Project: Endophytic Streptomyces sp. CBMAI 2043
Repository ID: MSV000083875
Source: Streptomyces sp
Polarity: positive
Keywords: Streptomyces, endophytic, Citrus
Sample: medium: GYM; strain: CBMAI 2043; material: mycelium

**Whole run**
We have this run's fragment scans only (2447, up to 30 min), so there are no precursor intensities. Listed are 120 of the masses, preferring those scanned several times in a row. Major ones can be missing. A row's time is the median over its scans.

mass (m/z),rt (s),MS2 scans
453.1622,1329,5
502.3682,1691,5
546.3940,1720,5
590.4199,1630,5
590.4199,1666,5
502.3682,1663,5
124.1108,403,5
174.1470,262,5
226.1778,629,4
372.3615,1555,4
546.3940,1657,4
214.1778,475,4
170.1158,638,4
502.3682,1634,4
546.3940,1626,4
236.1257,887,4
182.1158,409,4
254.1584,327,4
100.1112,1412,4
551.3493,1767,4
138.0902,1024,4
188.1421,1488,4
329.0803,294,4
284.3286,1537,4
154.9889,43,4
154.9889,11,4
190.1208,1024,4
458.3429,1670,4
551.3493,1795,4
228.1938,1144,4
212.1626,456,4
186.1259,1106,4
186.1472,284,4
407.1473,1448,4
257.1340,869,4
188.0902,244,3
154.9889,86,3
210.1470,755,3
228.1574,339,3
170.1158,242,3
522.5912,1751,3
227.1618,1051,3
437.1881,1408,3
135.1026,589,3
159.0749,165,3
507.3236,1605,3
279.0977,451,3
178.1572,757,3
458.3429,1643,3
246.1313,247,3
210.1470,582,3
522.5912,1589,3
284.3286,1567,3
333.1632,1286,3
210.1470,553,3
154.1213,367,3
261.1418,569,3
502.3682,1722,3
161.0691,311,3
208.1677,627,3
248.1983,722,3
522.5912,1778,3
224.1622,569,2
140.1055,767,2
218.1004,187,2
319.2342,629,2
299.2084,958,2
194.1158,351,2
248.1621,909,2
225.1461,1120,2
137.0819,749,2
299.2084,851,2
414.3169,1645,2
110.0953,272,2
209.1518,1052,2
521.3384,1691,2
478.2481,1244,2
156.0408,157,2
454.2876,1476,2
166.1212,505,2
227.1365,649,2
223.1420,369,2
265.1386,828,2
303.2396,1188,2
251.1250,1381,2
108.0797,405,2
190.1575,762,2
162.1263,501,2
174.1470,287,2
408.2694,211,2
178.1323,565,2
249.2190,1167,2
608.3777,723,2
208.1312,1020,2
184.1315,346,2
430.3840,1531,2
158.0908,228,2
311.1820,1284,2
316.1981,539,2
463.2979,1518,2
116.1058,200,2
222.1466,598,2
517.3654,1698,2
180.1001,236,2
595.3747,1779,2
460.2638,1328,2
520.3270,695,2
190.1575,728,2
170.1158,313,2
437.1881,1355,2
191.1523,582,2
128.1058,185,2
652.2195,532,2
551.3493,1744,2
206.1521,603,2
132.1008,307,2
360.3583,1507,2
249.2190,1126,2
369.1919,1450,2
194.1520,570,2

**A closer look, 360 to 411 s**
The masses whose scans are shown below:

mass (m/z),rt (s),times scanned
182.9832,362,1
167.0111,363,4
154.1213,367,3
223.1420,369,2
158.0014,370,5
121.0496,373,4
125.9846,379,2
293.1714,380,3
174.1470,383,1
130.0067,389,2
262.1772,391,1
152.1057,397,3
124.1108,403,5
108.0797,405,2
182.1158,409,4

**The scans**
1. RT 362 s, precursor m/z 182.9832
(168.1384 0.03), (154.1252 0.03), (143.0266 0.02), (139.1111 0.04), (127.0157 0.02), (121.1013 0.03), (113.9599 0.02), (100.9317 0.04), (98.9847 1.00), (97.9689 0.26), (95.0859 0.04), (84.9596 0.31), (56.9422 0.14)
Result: Reads as inorganic or metal-containing ion. Estimated probability 0.80.

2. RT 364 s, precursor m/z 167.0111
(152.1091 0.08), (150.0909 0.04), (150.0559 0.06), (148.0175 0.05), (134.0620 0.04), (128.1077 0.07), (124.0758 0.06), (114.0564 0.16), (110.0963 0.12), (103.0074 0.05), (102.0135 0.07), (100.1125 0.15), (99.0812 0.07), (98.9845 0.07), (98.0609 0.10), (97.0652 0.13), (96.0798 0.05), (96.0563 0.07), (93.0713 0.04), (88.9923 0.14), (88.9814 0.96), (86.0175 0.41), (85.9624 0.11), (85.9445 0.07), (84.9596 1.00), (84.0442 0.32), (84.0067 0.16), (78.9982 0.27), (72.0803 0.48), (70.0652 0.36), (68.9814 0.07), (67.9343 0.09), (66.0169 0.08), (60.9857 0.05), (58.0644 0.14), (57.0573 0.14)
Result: Reads as inorganic or metal-containing ion. This scan alone may not settle the call. Estimated probability 0.78.

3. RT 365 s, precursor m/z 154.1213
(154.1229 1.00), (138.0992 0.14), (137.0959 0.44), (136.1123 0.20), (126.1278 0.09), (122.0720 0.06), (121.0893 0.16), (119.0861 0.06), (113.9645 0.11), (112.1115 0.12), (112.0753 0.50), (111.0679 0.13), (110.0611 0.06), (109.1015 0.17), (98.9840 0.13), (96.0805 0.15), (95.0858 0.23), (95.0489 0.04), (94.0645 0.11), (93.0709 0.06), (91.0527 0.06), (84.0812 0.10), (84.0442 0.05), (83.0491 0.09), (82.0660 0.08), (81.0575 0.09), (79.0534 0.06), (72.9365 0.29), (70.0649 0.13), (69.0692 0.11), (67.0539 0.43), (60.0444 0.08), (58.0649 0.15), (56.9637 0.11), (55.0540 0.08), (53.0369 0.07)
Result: Ion formula C9H16NO+; adduct and structure open. Estimated probability 1.00.
Annotated peaks: 55.0540 = C4H7+ loss of C5H9NO; 58.0649 = C3H8N+ loss of C6H8O; 60.0444 = C2H6NO+ loss of C7H10; 67.0539 = C5H7+ loss of C4H9NO; 69.0692 = C5H9+ loss of C4H7NO; 70.0649 = C4H8N+ loss of C5H8O; 79.0534 = C6H7+ loss of C3H9NO; 82.0660 = C5H8N+ loss of C4H8O; 83.0491 = C5H7O+ loss of C4H9N; 84.0442 = C4H6NO+ loss of C5H10; 84.0812 = C5H10N+ loss of C4H6O; 93.0709 = C7H9+ loss of C2H7NO; 94.0645 = C6H8N+ loss of C3H8O; 95.0489 = C6H7O+ loss of C3H9N; 95.0858 = C7H11+ loss of C2H5NO; 96.0805 = C6H10N+ loss of C3H6O; 109.1015 = C8H13+ loss of CH3NO; 110.0611 = C6H8NO+ loss of C3H8; 112.0753 = C6H10NO+ loss of C3H6; 112.1115 = C7H14N+ loss of C2H2O; 119.0861 = C9H11+ loss of H2O + NH3; 121.0893 = C8H11N+•; 122.0720 = C8H10O+•; 126.1278 = C8H16N+ loss of CO; 136.1123 = C9H14N+ loss of H2O; 137.0959 = C9H13O+ loss of NH3; 154.1229 = precursor

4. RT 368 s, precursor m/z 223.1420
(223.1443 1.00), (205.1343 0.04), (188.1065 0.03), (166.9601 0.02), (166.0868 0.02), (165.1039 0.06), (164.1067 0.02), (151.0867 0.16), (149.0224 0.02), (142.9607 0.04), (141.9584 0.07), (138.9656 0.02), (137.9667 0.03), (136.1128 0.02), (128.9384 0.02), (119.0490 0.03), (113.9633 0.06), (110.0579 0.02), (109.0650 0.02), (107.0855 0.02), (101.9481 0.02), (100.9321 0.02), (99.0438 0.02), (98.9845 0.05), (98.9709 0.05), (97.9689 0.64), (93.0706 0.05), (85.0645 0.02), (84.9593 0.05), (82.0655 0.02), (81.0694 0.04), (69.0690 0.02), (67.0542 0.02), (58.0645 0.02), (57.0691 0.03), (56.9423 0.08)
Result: Tentative composition C12H19N2O2+.

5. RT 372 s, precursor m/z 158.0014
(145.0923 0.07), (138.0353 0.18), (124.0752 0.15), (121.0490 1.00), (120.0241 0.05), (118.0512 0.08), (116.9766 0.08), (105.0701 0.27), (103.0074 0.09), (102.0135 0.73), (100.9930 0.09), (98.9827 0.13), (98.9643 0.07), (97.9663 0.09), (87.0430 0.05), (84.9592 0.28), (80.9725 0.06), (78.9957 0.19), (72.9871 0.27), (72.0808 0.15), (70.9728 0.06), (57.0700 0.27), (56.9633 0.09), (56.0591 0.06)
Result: Formula: undetermined. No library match.

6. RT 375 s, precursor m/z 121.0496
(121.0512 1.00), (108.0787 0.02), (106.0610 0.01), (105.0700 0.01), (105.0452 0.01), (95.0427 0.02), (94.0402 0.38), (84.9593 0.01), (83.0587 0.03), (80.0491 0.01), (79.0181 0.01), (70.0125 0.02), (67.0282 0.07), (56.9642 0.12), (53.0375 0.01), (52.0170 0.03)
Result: Tentative composition C5H5N4+. This spectrum alone may not be enough to confirm it. Estimated probability 0.83.
Structure candidates for C5H4N4 [M+H]+, most likely first: Purine, c1ncc2nc[nH]c2n1: 51%; other: 49%
Annotated peaks: 67.0282 = C3H3N2+ loss of C2H2N2; 94.0402 = C4H4N3+ loss of HCN; 121.0512 = precursor

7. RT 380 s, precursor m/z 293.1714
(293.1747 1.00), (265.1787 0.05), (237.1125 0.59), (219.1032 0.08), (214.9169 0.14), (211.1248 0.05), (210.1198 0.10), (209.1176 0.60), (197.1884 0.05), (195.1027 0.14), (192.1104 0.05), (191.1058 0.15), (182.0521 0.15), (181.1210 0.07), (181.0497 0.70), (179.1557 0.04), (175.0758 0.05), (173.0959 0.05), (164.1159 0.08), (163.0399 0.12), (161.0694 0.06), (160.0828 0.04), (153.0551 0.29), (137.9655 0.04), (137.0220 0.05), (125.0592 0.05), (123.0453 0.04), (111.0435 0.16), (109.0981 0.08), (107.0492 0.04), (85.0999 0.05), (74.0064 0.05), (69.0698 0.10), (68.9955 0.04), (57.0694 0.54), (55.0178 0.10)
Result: Tentative composition C17H25O4+. This scan alone may not settle the call. Estimated probability 0.89.
Annotated peaks: 55.0178 = C3H3O+; 57.0694 = C4H9+; 69.0698 = C5H9+; 107.0492 = C7H7O+; 111.0435 = C6H7O2+; 125.0592 = C7H9O2+; 153.0551 = C8H9O3+; 163.0399 = C9H7O3+; 173.0959 = C12H13O+; 175.0758 = C11H11O2+; 181.0497 = C9H9O4+; 191.1058 = C12H15O2+; 195.1027 = C11H15O3+ loss of C6H10O; 209.1176 = C12H17O3+ loss of C5H8O; 237.1125 = C13H17O4+ loss of C4H8; 265.1787 = C16H25O3+ loss of CO; 293.1747 = precursor

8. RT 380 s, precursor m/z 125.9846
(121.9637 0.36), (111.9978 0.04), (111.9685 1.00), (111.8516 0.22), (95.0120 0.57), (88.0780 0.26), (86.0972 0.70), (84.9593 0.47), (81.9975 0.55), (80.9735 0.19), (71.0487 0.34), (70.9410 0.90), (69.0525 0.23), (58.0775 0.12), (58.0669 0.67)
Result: Formula: undetermined. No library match.

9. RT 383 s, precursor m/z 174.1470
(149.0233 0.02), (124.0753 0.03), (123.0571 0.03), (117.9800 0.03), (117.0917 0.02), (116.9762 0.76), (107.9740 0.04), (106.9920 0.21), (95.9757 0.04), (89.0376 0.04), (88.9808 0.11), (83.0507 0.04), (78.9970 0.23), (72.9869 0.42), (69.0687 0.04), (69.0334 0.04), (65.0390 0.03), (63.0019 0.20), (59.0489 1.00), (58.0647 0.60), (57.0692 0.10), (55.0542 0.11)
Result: Ion C9H20NO2+, likely [M+H]+ of C9H19NO2; structure open. Some main peaks are unassigned, so the spectrum may be mixed.

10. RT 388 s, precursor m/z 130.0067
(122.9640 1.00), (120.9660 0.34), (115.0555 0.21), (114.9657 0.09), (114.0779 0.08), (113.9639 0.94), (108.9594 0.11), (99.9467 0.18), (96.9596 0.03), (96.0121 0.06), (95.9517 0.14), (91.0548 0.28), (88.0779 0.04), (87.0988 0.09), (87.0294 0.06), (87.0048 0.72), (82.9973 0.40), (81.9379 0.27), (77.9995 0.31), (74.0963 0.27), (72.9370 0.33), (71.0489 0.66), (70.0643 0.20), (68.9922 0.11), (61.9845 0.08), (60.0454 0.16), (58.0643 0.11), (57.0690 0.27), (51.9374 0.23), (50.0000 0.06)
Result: Probably not a sample metabolite as such: iron adduct ion, FeC4H10O+. Estimated probability 0.97.

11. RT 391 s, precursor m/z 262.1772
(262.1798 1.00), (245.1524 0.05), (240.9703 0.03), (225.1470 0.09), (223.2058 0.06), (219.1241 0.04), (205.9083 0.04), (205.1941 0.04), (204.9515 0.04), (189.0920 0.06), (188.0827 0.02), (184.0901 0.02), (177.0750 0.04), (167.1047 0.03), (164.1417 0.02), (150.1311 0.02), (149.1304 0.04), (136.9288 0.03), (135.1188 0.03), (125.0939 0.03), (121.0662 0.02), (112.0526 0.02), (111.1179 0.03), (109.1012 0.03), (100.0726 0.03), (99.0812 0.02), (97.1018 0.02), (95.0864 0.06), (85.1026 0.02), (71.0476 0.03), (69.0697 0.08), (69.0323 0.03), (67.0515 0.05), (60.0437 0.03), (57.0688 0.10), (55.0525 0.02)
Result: Tentative composition C16H24NO2+.

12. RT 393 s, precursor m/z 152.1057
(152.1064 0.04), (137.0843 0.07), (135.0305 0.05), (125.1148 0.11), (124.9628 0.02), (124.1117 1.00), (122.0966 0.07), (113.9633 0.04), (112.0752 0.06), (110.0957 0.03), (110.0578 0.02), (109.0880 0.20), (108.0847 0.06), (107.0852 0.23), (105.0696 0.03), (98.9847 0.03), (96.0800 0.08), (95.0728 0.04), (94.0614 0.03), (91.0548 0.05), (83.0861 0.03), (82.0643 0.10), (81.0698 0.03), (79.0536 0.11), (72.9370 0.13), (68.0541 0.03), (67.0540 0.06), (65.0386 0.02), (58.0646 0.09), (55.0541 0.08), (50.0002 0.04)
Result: Ion C9H14NO+, likely [M+H]+ of C9H13NO; structure open. Estimated probability 0.84.
Annotated peaks: 55.0541 = C4H7+ loss of C5H7NO; 58.0646 = C3H8N+ loss of C6H6O; 67.0540 = C5H7+ loss of C4H7NO; 79.0536 = C6H7+ loss of C3H7NO; 82.0643 = C5H8N+ loss of C4H6O; 91.0548 = C7H7+ loss of C2H7NO; 96.0800 = C6H10N+ loss of C3H4O; 107.0852 = C8H11+ loss of CH3NO; 112.0752 = C6H10NO+ loss of C3H4; 122.0966 = C8H12N+ loss of CH2O; 124.1117 = C8H14N+ loss of CO; 152.1064 = precursor

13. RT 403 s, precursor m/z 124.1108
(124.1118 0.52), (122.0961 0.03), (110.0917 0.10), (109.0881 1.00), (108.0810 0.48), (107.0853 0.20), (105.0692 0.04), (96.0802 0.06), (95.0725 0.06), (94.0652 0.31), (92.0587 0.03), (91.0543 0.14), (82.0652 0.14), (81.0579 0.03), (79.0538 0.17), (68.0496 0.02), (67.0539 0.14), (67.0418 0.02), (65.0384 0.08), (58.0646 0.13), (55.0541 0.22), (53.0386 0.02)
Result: Ion formula C8H14N+; adduct and structure open. Estimated probability 1.00.
Annotated peaks: 55.0541 = C4H7+ loss of C4H7N; 58.0646 = C3H8N+ loss of C5H6; 65.0384 = C5H5+ loss of C3H9N; 67.0539 = C5H7+ loss of C3H7N; 79.0538 = C6H7+ loss of C2H7N; 82.0652 = C5H8N+ loss of C3H6; 94.0652 = C6H8N+ loss of C2H6; 96.0802 = C6H10N+ loss of C2H4; 107.0853 = C8H11+ loss of NH3; 108.0810 = C7H10N+ loss of CH4; 124.1118 = precursor

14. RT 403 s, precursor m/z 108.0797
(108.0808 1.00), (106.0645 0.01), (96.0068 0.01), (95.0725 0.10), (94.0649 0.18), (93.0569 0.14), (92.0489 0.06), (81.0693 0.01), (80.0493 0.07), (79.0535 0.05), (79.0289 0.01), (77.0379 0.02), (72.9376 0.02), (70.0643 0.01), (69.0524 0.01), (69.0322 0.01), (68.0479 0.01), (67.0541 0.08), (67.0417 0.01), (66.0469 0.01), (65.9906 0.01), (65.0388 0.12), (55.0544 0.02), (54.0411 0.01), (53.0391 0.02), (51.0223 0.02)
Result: Ion formula C7H10N+; adduct and structure open. Estimated probability 0.99. Likely class: Pyridines and derivatives.
Annotated peaks: 51.0223 = C4H3+ loss of C3H7N; 53.0391 = C4H5+ loss of C3H5N; 55.0544 = C4H7+ loss of C3H3N; 65.0388 = C5H5+ loss of C2H5N; 67.0541 = C5H7+ loss of C2H3N; 70.0643 = C4H8N+ loss of C3H2; 77.0379 = C6H5+ loss of CH5N; 79.0535 = C6H7+ loss of CH3N; 80.0493 = C5H6N+ loss of C2H4; 81.0693 = C6H9+ loss of HCN; 92.0489 = C6H6N+ loss of CH4; 93.0569 = C6H7N+•; 94.0649 = C6H8N+ loss of CH2; 108.0808 = precursor

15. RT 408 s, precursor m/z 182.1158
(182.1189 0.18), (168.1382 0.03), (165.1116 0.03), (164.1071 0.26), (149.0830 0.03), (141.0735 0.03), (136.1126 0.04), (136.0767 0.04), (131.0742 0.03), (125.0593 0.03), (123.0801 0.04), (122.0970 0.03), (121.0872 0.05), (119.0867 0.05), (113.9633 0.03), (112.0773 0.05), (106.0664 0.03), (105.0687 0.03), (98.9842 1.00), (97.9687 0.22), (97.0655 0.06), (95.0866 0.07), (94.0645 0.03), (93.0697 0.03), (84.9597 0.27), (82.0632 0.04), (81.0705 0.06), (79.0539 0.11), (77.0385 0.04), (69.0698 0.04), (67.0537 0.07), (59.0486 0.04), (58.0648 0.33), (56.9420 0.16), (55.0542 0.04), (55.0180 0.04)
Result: Ion C10H16NO2+, likely [M+H]+ of C10H15NO2; structure open. Some main peaks are unassigned, so the spectrum may be mixed.

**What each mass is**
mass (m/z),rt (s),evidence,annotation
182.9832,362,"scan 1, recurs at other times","probably an inorganic or metal-containing ion (perhaps background, or a peak's tail)"
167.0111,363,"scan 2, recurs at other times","probably an inorganic or metal-containing ion (perhaps background, or a peak's tail)"
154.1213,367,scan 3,C9H16NO+
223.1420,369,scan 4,tentatively C12H19N2O2+
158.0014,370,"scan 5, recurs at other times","unassigned (perhaps background, or a peak's tail)"
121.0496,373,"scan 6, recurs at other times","tentatively C5H5N4+ (perhaps background, or a peak's tail)"
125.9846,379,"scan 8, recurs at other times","unassigned (perhaps background, or a peak's tail)"
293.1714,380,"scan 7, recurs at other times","tentatively C17H25O4+ (perhaps background, or a peak's tail)"
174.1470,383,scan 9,probably C9H19NO2 [M+H]+ (the spectrum may be mixed)
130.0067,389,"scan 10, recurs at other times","probably an iron adduct ion (perhaps background, or a peak's tail)"
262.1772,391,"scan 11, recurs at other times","tentatively C16H24NO2+ (perhaps background, or a peak's tail)"
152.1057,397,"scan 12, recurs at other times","probably C9H13NO [M+H]+ (perhaps background, or a peak's tail)"
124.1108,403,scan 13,C8H14N+
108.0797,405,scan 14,C7H10N+
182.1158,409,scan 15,probably C10H15NO2 [M+H]+ (the spectrum may be mixed)